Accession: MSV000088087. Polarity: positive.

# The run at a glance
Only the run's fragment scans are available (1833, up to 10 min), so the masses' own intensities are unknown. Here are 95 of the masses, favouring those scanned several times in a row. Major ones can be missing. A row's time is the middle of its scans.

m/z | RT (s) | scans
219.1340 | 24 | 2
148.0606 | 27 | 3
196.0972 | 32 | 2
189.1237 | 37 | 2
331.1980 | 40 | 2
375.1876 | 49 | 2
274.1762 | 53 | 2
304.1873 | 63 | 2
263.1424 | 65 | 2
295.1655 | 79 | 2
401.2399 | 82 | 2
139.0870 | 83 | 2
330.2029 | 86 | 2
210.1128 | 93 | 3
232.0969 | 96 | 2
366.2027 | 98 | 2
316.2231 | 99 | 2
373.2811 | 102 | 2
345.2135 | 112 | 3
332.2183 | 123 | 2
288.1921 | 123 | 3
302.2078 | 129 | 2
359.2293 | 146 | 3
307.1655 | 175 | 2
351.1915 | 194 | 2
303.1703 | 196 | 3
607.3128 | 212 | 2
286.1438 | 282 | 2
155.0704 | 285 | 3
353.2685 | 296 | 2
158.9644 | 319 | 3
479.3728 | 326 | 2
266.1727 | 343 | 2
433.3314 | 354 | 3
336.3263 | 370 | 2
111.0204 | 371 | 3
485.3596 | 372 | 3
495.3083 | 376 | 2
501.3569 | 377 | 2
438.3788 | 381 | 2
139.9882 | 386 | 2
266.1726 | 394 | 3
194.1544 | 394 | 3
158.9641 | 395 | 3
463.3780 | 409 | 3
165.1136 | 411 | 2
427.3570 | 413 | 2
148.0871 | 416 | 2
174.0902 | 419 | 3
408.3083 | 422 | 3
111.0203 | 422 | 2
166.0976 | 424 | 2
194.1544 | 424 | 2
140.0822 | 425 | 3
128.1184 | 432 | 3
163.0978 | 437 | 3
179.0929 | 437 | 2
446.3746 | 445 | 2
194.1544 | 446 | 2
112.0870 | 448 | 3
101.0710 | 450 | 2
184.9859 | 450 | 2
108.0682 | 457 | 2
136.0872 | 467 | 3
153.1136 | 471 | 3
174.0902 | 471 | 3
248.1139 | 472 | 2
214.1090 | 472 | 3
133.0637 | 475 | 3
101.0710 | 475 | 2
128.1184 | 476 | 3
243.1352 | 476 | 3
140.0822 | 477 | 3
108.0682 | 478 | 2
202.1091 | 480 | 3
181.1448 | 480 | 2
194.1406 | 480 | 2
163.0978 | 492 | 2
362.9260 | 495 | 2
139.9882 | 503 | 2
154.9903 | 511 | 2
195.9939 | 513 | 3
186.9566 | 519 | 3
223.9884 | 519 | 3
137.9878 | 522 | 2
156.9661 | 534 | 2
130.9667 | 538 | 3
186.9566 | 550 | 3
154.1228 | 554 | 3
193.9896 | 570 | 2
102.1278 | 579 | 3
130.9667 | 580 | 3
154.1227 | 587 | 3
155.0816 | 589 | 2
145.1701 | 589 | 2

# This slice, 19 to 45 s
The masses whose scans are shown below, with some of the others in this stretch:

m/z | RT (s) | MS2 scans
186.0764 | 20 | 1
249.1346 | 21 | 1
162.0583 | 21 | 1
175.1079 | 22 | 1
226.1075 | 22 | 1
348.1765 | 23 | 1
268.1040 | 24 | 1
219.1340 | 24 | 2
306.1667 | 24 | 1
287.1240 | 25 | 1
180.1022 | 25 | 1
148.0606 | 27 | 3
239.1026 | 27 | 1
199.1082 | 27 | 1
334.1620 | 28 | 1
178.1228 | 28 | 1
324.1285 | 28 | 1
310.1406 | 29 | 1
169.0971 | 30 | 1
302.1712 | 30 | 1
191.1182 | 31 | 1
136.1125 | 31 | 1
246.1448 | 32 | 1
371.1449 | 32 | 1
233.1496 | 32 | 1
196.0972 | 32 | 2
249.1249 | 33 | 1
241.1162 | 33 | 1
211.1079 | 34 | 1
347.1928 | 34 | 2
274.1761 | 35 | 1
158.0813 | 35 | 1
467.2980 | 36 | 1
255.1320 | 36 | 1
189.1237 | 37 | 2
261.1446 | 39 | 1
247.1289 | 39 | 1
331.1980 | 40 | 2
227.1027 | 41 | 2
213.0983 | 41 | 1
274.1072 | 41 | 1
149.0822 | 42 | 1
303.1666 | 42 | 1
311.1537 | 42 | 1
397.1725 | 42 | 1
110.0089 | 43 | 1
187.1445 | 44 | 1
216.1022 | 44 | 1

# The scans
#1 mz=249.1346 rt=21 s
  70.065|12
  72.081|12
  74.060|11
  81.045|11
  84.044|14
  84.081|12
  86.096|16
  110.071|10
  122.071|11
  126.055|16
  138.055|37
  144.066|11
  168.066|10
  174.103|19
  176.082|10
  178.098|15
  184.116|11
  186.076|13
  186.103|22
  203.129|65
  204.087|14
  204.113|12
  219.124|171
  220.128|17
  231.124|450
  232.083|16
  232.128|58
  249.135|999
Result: Likely formula C12H16N4O2 ([M+H]+, ion C12H17N4O2+). Confidence 0.78.
Peak formulas, by exact mass: 249.135 C12H17N4O2+ precursor; 231.124 C12H15N4O+ loss of H2O; 219.124 C11H15N4O+ loss of CH2O; 203.129 C11H15N4+ loss of CH2O2; 186.103 C11H12N3+ loss of CH5NO2; 174.103 C10H12N3+ loss of C2H5NO2; 138.055 C7H8NO2+ loss of C5H9N3

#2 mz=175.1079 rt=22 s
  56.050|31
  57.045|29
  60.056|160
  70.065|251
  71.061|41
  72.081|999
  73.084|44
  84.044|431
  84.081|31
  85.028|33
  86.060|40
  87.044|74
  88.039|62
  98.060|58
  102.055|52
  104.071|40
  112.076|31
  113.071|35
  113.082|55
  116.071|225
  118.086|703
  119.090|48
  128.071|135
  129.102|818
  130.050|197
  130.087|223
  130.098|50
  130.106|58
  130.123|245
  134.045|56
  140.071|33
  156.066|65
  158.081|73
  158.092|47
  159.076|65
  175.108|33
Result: Ion formula C7H15N2O3+; adduct and structure open. Confidence 1.00. Class: Carboxylic acids and derivatives.
Peak formulas, by exact mass: 175.108 C7H15N2O3+ precursor; 159.076 C6H11N2O3+ loss of CH4; 158.081 C7H12NO3+ loss of NH3; 130.087 C6H12NO2+ loss of CH3NO; 130.050 C5H8NO3+ loss of C2H7N; 129.102 C6H13N2O+ loss of CH2O2; 128.071 C6H10NO2+ loss of CH5NO; 118.086 C5H12NO2+ loss of C2H3NO; 116.071 C5H10NO2+ loss of C2H5NO; 104.071 C4H10NO2+ loss of C3H5NO; 102.055 C4H8NO2+ loss of C3H7NO; 98.060 C5H8NO+ loss of C2H7NO2; 88.039 C3H6NO2+ loss of C4H9NO; 87.044 C4H7O2+ loss of C3H8N2O; 84.044 C4H6NO+ loss of C3H9NO2; 72.081 C4H10N+ loss of C3H5NO3; 71.061 C3H7N2+ loss of C4H8O3; 70.065 C4H8N+ loss of C3H7NO3

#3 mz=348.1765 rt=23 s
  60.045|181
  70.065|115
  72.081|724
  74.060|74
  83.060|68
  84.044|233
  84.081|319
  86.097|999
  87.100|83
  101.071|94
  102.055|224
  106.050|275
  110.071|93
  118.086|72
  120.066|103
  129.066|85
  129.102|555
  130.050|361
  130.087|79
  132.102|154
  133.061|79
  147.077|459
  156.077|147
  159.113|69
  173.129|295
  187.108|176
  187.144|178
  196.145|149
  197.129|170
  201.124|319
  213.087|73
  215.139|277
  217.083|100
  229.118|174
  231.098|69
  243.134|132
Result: [M+H]+ of C14H25N3O7; a weak lead is Leu-Glu-Ser, CC(C)CC(N)C(=O)NC(CCC(=O)O)C(=O)NC(CO)C(=O)O or something close to it. Confidence 0.50.
Chance of each structure for C14H25N3O7 [M+H]+: Leu-Glu-Ser, CC(C)CC(N)C(=O)NC(CCC(=O)O)C(=O)NC(CO)C(=O)O, p=9%; Glu-Ile-Ser, CCC(C)C(NC(=O)C(N)CCC(=O)O)C(=O)NC(CO)C(=O)O, p=5%; Ile-Glu-Ser, CCC(C)C(N)C(=O)NC(CCC(=O)O)C(=O)NC(CO)C(=O)O, p=3%; none of these, p=83%
Peak formulas, by exact mass: 243.134 C11H19N2O4+ loss of C3H7NO3; 231.098 C9H15N2O5+ loss of C5H11NO2; 229.118 C10H17N2O4+ loss of C4H9NO3; 217.083 C8H13N2O5+ loss of C6H13NO2; 215.139 C10H19N2O3+ loss of C4H7NO4; 213.087 C9H13N2O4+ loss of C5H13NO3; 201.124 C9H17N2O3+ loss of C5H9NO4; 197.129 C10H17N2O2+ loss of C4H9NO5; 196.145 C10H18N3O+ loss of C4H8O6; 187.144 C9H19N2O2+ loss of C5H7NO5; 187.108 C8H15N2O3+ loss of C6H11NO4; 173.129 C8H17N2O2+ loss of C6H9NO5; 159.113 C7H15N2O2+ loss of C7H11NO5; 156.077 C6H10N3O2+ loss of C8H16O5; 147.077 C5H11N2O3+; 133.061 C4H9N2O3+; 132.102 C6H14NO2+; 130.087 C6H12NO2+; 130.050 C5H8NO3+; 129.102 C6H13N2O+; 129.066 C5H9N2O2+; 120.066 C4H10NO3+; 118.086 C5H12NO2+; 110.071 C5H8N3+; 106.050 C3H8NO3+; 102.055 C4H8NO2+; 101.071 C4H9N2O+; 86.097 C5H12N+; 84.081 C5H10N+; 84.044 C4H6NO+; 83.060 C4H7N2+; 74.060 C3H8NO+; 72.081 C4H10N+; 70.065 C4H8N+; 60.045 C2H6NO+

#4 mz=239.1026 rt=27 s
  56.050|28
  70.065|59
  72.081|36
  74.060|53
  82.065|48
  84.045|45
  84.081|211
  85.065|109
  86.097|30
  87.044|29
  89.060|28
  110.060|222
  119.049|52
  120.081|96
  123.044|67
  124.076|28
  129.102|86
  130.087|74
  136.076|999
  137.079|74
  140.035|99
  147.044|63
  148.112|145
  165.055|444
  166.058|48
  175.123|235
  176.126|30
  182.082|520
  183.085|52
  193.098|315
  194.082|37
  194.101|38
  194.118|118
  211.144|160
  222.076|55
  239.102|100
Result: C11H14N2O4, [M+H]+: Gly-Tyr or an isomer (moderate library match). NCC(=O)NC(Cc1ccc(O)cc1)C(=O)O.
Peak formulas, by exact mass: 239.102 C11H15N2O4+ precursor; 222.076 C11H12NO4+ loss of NH3; 194.082 C10H12NO3+ loss of CH3NO; 193.098 C10H13N2O2+ loss of CH2O2; 182.082 C9H12NO3+ loss of C2H3NO; 165.055 C9H9O3+ loss of C2H6N2O; 147.044 C9H7O2+ loss of C2H8N2O2; 140.035 C6H6NO3+ loss of C5H9NO; 136.076 C8H10NO+ loss of C3H5NO3; 130.087 C6H12NO2+ loss of C5H3NO2; 123.044 C7H7O2+ loss of C4H8N2O2; 120.081 C8H10N+ loss of C3H5NO4; 119.049 C8H7O+ loss of C3H8N2O3; 86.097 C5H12N+ loss of C6H3NO4; 84.081 C5H10N+ loss of C6H5NO4; 72.081 C4H10N+ loss of C7H5NO4; 70.065 C4H8N+ loss of C7H7NO4

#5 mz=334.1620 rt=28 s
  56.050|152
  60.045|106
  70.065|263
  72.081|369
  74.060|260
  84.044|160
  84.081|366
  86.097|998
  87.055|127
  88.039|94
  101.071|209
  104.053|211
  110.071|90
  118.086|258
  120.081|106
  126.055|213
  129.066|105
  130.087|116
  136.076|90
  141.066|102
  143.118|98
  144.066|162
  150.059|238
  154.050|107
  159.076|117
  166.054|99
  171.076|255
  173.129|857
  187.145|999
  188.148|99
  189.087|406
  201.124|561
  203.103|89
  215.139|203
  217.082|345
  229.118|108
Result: Likely formula C13H23N3O7 ([M+H]+, ion C13H24N3O7+). Confidence 0.99.
Peak formulas, by exact mass: 229.118 C10H17N2O4+ loss of C3H7NO3; 217.082 C8H13N2O5+ loss of C5H11NO2; 215.139 C10H19N2O3+ loss of C3H5NO4; 203.103 C8H15N2O4+ loss of C5H9NO3; 201.124 C9H17N2O3+ loss of C4H7NO4; 189.087 C7H13N2O4+ loss of C6H11NO3; 187.145 C9H19N2O2+ loss of C4H5NO5; 173.129 C8H17N2O2+ loss of C5H7NO5; 171.076 C7H11N2O3+ loss of C6H13NO4; 159.076 C6H11N2O3+ loss of C7H13NO4; 154.050 C7H8NO3+ loss of C6H16N2O4; 144.066 C6H10NO3+ loss of C7H14N2O4; 143.118 C7H15N2O+ loss of C6H9NO6; 141.066 C6H9N2O2+ loss of C7H15NO5; 136.076 C8H10NO+ loss of C5H14N2O6; 130.087 C6H12NO2+; 129.066 C5H9N2O2+; 126.055 C6H8NO2+; 120.081 C8H10N+; 118.086 C5H12NO2+; 110.071 C5H8N3+; 101.071 C4H9N2O+; 88.039 C3H6NO2+; 87.055 C3H7N2O+; 86.097 C5H12N+; 84.081 C5H10N+; 84.044 C4H6NO+; 74.060 C3H8NO+; 72.081 C4H10N+; 70.065 C4H8N+; 60.045 C2H6NO+; 56.050 C3H6N+

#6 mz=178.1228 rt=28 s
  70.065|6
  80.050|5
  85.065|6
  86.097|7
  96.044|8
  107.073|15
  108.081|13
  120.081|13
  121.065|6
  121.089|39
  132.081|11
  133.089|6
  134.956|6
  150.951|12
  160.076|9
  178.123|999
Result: Ion formula C11H16NO+; adduct and structure open. Confidence 0.98.
Peak formulas, by exact mass: 178.123 C11H16NO+ precursor; 132.081 C9H10N+ loss of C2H6O; 121.089 C8H11N+•; 121.065 C8H9O+ loss of C3H7N; 120.081 C8H10N+ loss of C3H6O; 108.081 C7H10N+ loss of C4H6O; 107.073 C7H9N+•; 96.044 C5H6NO+ loss of C6H10; 86.097 C5H12N+ loss of C6H4O; 85.065 C5H9O+ loss of C6H7N; 80.050 C5H6N+ loss of C6H10O; 70.065 C4H8N+ loss of C7H8O

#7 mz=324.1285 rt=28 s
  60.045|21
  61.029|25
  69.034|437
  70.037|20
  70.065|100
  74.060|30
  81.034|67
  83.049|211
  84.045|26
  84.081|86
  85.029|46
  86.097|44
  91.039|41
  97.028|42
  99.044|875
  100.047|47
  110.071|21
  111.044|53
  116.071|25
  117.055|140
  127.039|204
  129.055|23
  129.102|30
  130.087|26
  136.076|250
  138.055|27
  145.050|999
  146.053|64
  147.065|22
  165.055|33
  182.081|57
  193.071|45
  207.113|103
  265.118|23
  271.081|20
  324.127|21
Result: Ion formula C12H22NO9+; adduct and structure open. Confidence 0.93.
Peak formulas, by exact mass: 324.127 C12H22NO9+ precursor; 193.071 C7H13O6+ loss of C5H9NO3; 182.081 C9H12NO3+; 145.050 C6H9O4+ loss of C6H13NO5; 127.039 C6H7O3+ loss of C6H15NO6; 117.055 C5H9O3+; 111.044 C6H7O2+; 99.044 C5H7O2+; 97.028 C5H5O2+; 91.039 C3H7O3+; 85.029 C4H5O2+; 83.049 C5H7O+; 81.034 C5H5O+; 69.034 C4H5O+

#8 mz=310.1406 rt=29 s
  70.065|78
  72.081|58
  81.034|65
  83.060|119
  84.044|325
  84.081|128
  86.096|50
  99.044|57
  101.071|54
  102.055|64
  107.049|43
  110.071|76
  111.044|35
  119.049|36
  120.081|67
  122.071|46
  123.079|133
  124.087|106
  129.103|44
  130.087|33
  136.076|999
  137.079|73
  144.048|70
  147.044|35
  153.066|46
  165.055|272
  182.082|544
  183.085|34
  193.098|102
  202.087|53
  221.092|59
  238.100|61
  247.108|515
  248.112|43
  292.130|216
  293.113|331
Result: [M+H]+ of C14H19N3O5; a weak lead is Gln-Tyr, NC(=O)CCC(N)C(=O)NC(Cc1ccc(O)cc1)C(=O)O or something close to it. Confidence 0.68. Class: Carboxylic acids and derivatives.
Peak formulas, by exact mass: 293.113 C14H17N2O5+ loss of NH3; 292.130 C14H18N3O4+ loss of H2O; 247.108 C13H15N2O3+ loss of CH5NO2; 221.092 C11H13N2O3+ loss of C3H7NO2; 202.087 C12H12NO2+ loss of C2H8N2O3; 193.098 C10H13N2O2+ loss of C4H7NO3; 182.082 C9H12NO3+ loss of C5H8N2O2; 165.055 C9H9O3+ loss of C5H11N3O2; 153.066 C7H9N2O2+ loss of C7H11NO3; 136.076 C8H10NO+ loss of C6H10N2O4; 129.103 C6H13N2O+ loss of C8H7NO4; 124.087 C6H10N3+ loss of C8H10O5; 123.079 C6H9N3+•; 122.071 C6H8N3+ loss of C8H12O5; 120.081 C8H10N+ loss of C6H10N2O5; 110.071 C5H8N3+; 107.049 C7H7O+; 102.055 C4H8NO2+; 101.071 C4H9N2O+; 99.044 C5H7O2+; 86.096 C5H12N+; 84.081 C5H10N+; 84.044 C4H6NO+; 83.060 C4H7N2+; 81.034 C5H5O+; 72.081 C4H10N+; 70.065 C4H8N+

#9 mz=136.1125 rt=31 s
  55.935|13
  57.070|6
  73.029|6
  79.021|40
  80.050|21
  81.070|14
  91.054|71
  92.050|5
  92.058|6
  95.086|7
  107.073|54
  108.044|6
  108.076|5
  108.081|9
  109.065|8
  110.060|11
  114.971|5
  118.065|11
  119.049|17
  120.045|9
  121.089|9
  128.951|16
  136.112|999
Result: Ion formula C9H14N+; adduct and structure open. Confidence 0.97.
Peak formulas, by exact mass: 136.112 C9H14N+ precursor; 121.089 C8H11N+•; 108.081 C7H10N+ loss of C2H4; 107.073 C7H9N+•; 95.086 C7H11+ loss of C2H3N; 92.050 C6H6N+ loss of C3H8; 91.054 C7H7+ loss of C2H7N; 81.070 C6H9+ loss of C3H5N; 80.050 C5H6N+ loss of C4H8; 57.070 C4H9+ loss of C5H5N

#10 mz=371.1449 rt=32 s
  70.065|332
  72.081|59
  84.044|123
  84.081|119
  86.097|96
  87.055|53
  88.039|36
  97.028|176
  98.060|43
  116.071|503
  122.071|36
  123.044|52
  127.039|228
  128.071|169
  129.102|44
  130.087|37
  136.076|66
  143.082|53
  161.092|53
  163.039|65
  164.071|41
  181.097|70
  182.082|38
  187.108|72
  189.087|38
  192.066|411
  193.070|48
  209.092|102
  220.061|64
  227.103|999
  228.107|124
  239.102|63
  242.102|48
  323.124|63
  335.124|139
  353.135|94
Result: Ion formula C16H23N2O8+; adduct and structure open. Confidence 1.00. Class: Carboxylic acids and derivatives.
Peak formulas, by exact mass: 353.135 C16H21N2O7+ loss of H2O; 335.124 C16H19N2O6+ loss of 2 H2O; 323.124 C15H19N2O6+ loss of CH4O2; 242.102 C11H16NO5+ loss of C5H7NO3; 239.102 C11H15N2O4+ loss of C5H8O4; 227.103 C10H15N2O4+ loss of C6H8O4; 220.061 C11H10NO4+ loss of C5H13NO4; 209.092 C10H13N2O3+ loss of C6H10O5; 192.066 C10H10NO3+ loss of C6H13NO5; 187.108 C8H15N2O3+ loss of C8H8O5; 181.097 C9H13N2O2+ loss of C7H10O6; 164.071 C9H10NO2+; 163.039 C9H7O3+; 161.092 C6H13N2O3+; 143.082 C6H11N2O2+; 136.076 C8H10NO+; 129.102 C6H13N2O+; 128.071 C6H10NO2+; 127.039 C6H7O3+; 123.044 C7H7O2+; 116.071 C5H10NO2+; 98.060 C5H8NO+; 97.028 C5H5O2+; 87.055 C3H7N2O+; 86.097 C5H12N+; 84.081 C5H10N+; 84.044 C4H6NO+; 72.081 C4H10N+; 70.065 C4H8N+

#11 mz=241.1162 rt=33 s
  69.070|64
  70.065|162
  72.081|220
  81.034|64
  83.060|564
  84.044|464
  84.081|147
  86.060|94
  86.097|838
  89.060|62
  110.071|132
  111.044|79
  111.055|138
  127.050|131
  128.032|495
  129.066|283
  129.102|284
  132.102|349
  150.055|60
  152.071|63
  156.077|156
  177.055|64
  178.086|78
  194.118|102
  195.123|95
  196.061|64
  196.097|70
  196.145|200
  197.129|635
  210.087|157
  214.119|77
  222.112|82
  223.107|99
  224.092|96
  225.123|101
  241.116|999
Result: Likely formula C9H18N2O4 ([M+Na]+, ion C9H18N2NaO4+). Confidence 0.93. Class: Carboxylic acids and derivatives.
Peak formulas, by exact mass: 241.116 C9H18N2NaO4+ precursor; 152.071 C8H10NO2+; 150.055 C8H8NO2+; 132.102 C6H14NO2+ loss of C3H4NNaO2; 129.102 C6H13N2O+ loss of C3H5NaO3; 129.066 C5H9N2O2+ loss of C4H9NaO2; 128.032 C3H7NNaO3+ loss of C6H11NO; 127.050 C5H7N2O2+; 111.055 C5H7N2O+; 111.044 C6H7O2+; 89.060 C4H9O2+ loss of C5H9N2NaO2; 86.097 C5H12N+ loss of C4H6NNaO4; 86.060 C4H8NO+ loss of C5H10NNaO3; 84.081 C5H10N+ loss of C4H8NNaO4; 84.044 C4H6NO+ loss of C5H12NNaO3; 83.060 C4H7N2+ loss of C5H11NaO4; 81.034 C5H5O+; 72.081 C4H10N+ loss of C5H8NNaO4; 70.065 C4H8N+ loss of C5H10NNaO4; 69.070 C5H9+ loss of C4H9N2NaO4

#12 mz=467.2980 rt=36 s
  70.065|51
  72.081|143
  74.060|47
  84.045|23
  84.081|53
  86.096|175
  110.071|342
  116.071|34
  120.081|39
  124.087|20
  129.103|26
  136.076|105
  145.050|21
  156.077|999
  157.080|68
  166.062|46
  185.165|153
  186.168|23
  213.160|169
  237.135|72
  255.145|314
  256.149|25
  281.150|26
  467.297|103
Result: Ion formula C22H39N6O5+; adduct and structure open. Confidence 0.99. Class: Polypeptides.
Peak formulas, by exact mass: 467.297 C22H39N6O5+ precursor; 255.145 C11H19N4O3+; 237.135 C11H17N4O2+; 213.160 C11H21N2O2+; 185.165 C10H21N2O+; 166.062 C7H8N3O2+; 156.077 C6H10N3O2+; 136.076 C8H10NO+; 110.071 C5H8N3+; 86.096 C5H12N+; 84.081 C5H10N+; 74.060 C3H8NO+; 72.081 C4H10N+; 70.065 C4H8N+

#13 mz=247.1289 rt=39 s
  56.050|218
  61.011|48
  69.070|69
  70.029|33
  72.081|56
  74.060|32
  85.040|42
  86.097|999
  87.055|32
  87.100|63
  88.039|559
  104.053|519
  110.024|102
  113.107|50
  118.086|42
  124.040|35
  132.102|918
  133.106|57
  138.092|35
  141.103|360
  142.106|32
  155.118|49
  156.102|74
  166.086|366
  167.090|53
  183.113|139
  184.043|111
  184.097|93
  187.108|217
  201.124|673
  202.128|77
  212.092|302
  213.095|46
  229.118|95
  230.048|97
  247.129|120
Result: Neutral formula C10H18N2O5 ([M+H]+); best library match aspartylleucine, SMILES CC(C)CC(NC(=O)C(N)CC(=O)O)C(=O)O. Stereochemistry is not determined. Compound class: Organic acids and derivatives / Carboxylic acids and derivatives.
Peak formulas, by exact mass: 247.129 C10H19N2O5+ precursor; 229.118 C10H17N2O4+ loss of H2O; 212.092 C10H14NO4+ loss of H2O + NH3; 201.124 C9H17N2O3+ loss of CH2O2; 187.108 C8H15N2O3+ loss of C2H4O2; 184.097 C9H14NO3+ loss of CH5NO2; 183.113 C9H15N2O2+ loss of CH2O2 + H2O; 166.086 C9H12NO2+; 156.102 C8H14NO2+ loss of C2H5NO3; 155.118 C8H15N2O+ loss of C2H4O4; 141.103 C7H13N2O+ loss of C3H6O4; 132.102 C6H14NO2+ loss of C4H5NO3; 124.040 C6H6NO2+; 113.107 C6H13N2+ loss of C4H6O5; 110.024 C5H4NO2+; 88.039 C3H6NO2+ loss of C7H13NO3; 87.055 C3H7N2O+ loss of C7H12O4; 86.097 C5H12N+ loss of C5H7NO5; 85.040 C3H5N2O+ loss of C7H14O4; 74.060 C3H8NO+ loss of C7H11NO4; 72.081 C4H10N+ loss of C6H9NO5; 70.029 C3H4NO+ loss of C7H15NO4; 69.070 C5H9+ loss of C5H10N2O5; 56.050 C3H6N+ loss of C7H13NO5

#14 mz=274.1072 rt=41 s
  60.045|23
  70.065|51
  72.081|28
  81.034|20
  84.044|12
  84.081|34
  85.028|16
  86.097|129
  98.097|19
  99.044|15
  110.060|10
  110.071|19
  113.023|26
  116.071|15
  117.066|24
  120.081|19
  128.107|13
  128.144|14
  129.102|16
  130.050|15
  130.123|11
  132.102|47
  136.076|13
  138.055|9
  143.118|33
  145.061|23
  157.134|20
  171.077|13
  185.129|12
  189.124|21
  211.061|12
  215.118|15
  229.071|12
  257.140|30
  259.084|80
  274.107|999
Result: Ion formula probably C15H16NO4+. This scan alone may not settle the call.

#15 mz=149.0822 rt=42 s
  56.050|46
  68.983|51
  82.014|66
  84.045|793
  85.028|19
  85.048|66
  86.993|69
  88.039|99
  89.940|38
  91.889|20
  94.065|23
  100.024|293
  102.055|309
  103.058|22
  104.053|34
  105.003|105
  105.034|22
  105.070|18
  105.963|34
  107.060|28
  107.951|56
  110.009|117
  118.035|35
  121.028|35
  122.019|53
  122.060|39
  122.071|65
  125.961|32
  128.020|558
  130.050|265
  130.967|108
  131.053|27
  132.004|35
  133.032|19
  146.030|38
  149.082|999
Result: Ion formula probably C7H9N4+. Possibly formed in the source.

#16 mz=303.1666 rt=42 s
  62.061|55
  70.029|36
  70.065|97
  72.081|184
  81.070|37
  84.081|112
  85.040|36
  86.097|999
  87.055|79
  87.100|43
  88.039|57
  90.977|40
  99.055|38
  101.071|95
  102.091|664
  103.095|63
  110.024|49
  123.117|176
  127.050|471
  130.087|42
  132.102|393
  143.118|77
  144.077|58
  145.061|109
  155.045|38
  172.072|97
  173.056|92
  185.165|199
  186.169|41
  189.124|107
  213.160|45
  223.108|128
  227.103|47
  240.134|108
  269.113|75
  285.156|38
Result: Likely formula C12H22N4O5 ([M+H]+, ion C12H23N4O5+). Confidence 0.97.
Chance of each structure for C12H22N4O5 [M+H]+: Asn-Gly-Ile, CCC(C)C(NC(=O)CNC(=O)C(N)CC(N)=O)C(=O)O, p=11%; Asn-Gly-Leu, CC(C)CC(NC(=O)CNC(=O)C(N)CC(N)=O)C(=O)O, p=6%; none of these, p=83%
Peak formulas, by exact mass: 240.134 C11H18N3O3+ loss of CH5NO2; 227.103 C10H15N2O4+ loss of C2H8N2O; 223.108 C11H15N2O3+; 213.160 C11H21N2O2+ loss of CH2N2O3; 189.124 C8H17N2O3+ loss of C4H6N2O2; 185.165 C10H21N2O+ loss of C2H2N2O4; 173.056 C6H9N2O4+ loss of C6H14N2O; 172.072 C6H10N3O3+ loss of C6H13NO2; 145.061 C5H9N2O3+ loss of C7H14N2O2; 144.077 C5H10N3O2+ loss of C7H13NO3; 143.118 C7H15N2O+ loss of C5H8N2O4; 132.102 C6H14NO2+ loss of C6H9N3O3; 130.087 C6H12NO2+ loss of C6H11N3O3; 127.050 C5H7N2O2+ loss of C7H16N2O3; 123.117 C9H15+ loss of C3H8N4O5; 110.024 C5H4NO2+ loss of C7H19N3O3; 102.091 C5H12NO+; 101.071 C4H9N2O+; 88.039 C3H6NO2+; 87.055 C3H7N2O+; 86.097 C5H12N+; 84.081 C5H10N+; 72.081 C4H10N+; 70.065 C4H8N+; 62.061 C2H8NO+

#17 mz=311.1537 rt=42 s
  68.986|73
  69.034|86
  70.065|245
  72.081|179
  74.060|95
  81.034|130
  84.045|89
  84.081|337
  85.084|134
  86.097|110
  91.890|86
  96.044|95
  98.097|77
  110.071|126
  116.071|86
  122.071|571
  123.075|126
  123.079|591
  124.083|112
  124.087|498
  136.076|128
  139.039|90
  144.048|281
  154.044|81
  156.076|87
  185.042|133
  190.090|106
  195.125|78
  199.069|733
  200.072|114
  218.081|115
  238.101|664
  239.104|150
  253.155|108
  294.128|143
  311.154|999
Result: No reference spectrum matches. No confident formula. Mass differences fit NH3 to 294.128. Fragments with one fitting formula: 156.076 C6H10N3O2+, 136.076 C8H10NO+, 124.087 C6H10N3+, 122.071 C6H8N3+, 116.071 C5H10NO2+, 110.071 C5H8N3+, 98.097 C6H12N+, 96.044 C5H6NO+, 86.097 C5H12N+, 84.081 C5H10N+, 84.045 C4H6NO+, 81.034 C5H5O+, 74.060 C3H8NO+, 72.081 C4H10N+, 70.065 C4H8N+, 69.034 C4H5O+.

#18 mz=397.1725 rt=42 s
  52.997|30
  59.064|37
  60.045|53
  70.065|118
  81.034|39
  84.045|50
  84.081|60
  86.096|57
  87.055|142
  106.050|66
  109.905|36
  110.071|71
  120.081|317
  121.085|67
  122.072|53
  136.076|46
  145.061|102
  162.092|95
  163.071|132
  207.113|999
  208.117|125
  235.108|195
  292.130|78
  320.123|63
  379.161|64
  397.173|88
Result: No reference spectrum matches. Ranked ion formulas (unconfirmed): C17H25N4O7+ 0.15. Fragments with one fitting formula: 145.061 C5H9N2O3+, 122.072 C6H8N3+, 120.081 C8H10N+, 110.071 C5H8N3+, 106.050 C3H8NO3+, 87.055 C3H7N2O+, 86.096 C5H12N+, 84.081 C5H10N+, 70.065 C4H8N+, 60.045 C2H6NO+.

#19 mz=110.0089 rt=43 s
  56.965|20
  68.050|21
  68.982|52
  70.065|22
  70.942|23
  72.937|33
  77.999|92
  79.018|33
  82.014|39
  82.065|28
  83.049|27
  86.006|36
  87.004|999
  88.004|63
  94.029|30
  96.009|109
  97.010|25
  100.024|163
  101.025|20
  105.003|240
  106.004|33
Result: Reads as magnesium adduct ion (MgC3H4NO2+). Confidence 0.94.

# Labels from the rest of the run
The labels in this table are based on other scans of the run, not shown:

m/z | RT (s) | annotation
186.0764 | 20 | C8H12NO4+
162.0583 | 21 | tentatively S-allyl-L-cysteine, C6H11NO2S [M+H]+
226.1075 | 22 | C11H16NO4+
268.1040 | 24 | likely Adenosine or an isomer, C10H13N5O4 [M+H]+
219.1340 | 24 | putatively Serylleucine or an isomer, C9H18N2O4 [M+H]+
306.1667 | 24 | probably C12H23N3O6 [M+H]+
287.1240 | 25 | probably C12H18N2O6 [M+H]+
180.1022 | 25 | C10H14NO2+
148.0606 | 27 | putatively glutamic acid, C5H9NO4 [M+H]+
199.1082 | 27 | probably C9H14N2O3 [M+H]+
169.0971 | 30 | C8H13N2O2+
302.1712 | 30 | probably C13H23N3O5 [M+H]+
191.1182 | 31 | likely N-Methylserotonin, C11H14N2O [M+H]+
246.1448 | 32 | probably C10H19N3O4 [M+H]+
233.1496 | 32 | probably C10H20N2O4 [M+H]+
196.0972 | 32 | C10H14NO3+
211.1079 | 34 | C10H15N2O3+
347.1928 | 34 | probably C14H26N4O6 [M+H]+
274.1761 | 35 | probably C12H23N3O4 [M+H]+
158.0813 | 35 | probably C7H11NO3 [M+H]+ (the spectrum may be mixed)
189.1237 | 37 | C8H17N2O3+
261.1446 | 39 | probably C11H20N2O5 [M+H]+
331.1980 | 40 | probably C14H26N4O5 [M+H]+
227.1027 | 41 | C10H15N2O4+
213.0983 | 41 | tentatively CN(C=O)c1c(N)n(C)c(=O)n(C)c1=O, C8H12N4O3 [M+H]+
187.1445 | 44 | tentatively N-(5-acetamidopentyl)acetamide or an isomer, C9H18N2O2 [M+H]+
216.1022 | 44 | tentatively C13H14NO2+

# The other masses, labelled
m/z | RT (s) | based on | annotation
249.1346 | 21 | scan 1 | probably C12H16N4O2 [M+H]+
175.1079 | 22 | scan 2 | C7H15N2O3+
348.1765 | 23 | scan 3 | tentatively Leu-Glu-Ser or an isomer, C14H25N3O7 [M+H]+
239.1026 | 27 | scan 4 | tentatively Gly-Tyr or an isomer, C11H14N2O4 [M+H]+
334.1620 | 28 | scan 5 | probably C13H23N3O7 [M+H]+
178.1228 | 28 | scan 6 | C11H16NO+
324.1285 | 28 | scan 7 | C12H22NO9+
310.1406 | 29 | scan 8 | tentatively Gln-Tyr or an isomer, C14H19N3O5 [M+H]+
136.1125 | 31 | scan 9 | C9H14N+
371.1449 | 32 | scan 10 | C16H23N2O8+
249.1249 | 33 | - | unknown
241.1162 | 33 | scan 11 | probably C9H18N2O4 [M+Na]+
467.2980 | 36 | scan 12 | C22H39N6O5+
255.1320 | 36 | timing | probably [M+Na]+ of the molecule that gives 233.1496 (C10H20N2O4)
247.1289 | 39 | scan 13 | putatively aspartylleucine or an isomer, C10H18N2O5 [M+H]+
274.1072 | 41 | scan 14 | tentatively C15H16NO4+
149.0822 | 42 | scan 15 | tentatively C7H9N4+
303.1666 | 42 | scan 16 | probably C12H22N4O5 [M+H]+
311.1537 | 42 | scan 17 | unknown
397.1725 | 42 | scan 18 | unknown
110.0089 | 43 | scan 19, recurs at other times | probably a magnesium adduct ion (perhaps background, or a peak's tail)

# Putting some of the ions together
- At 32 s, 2 masses probably come from one molecule, C10H20N2O4: 233.1496 [M+H]+ and 255.1320 [M+Na]+.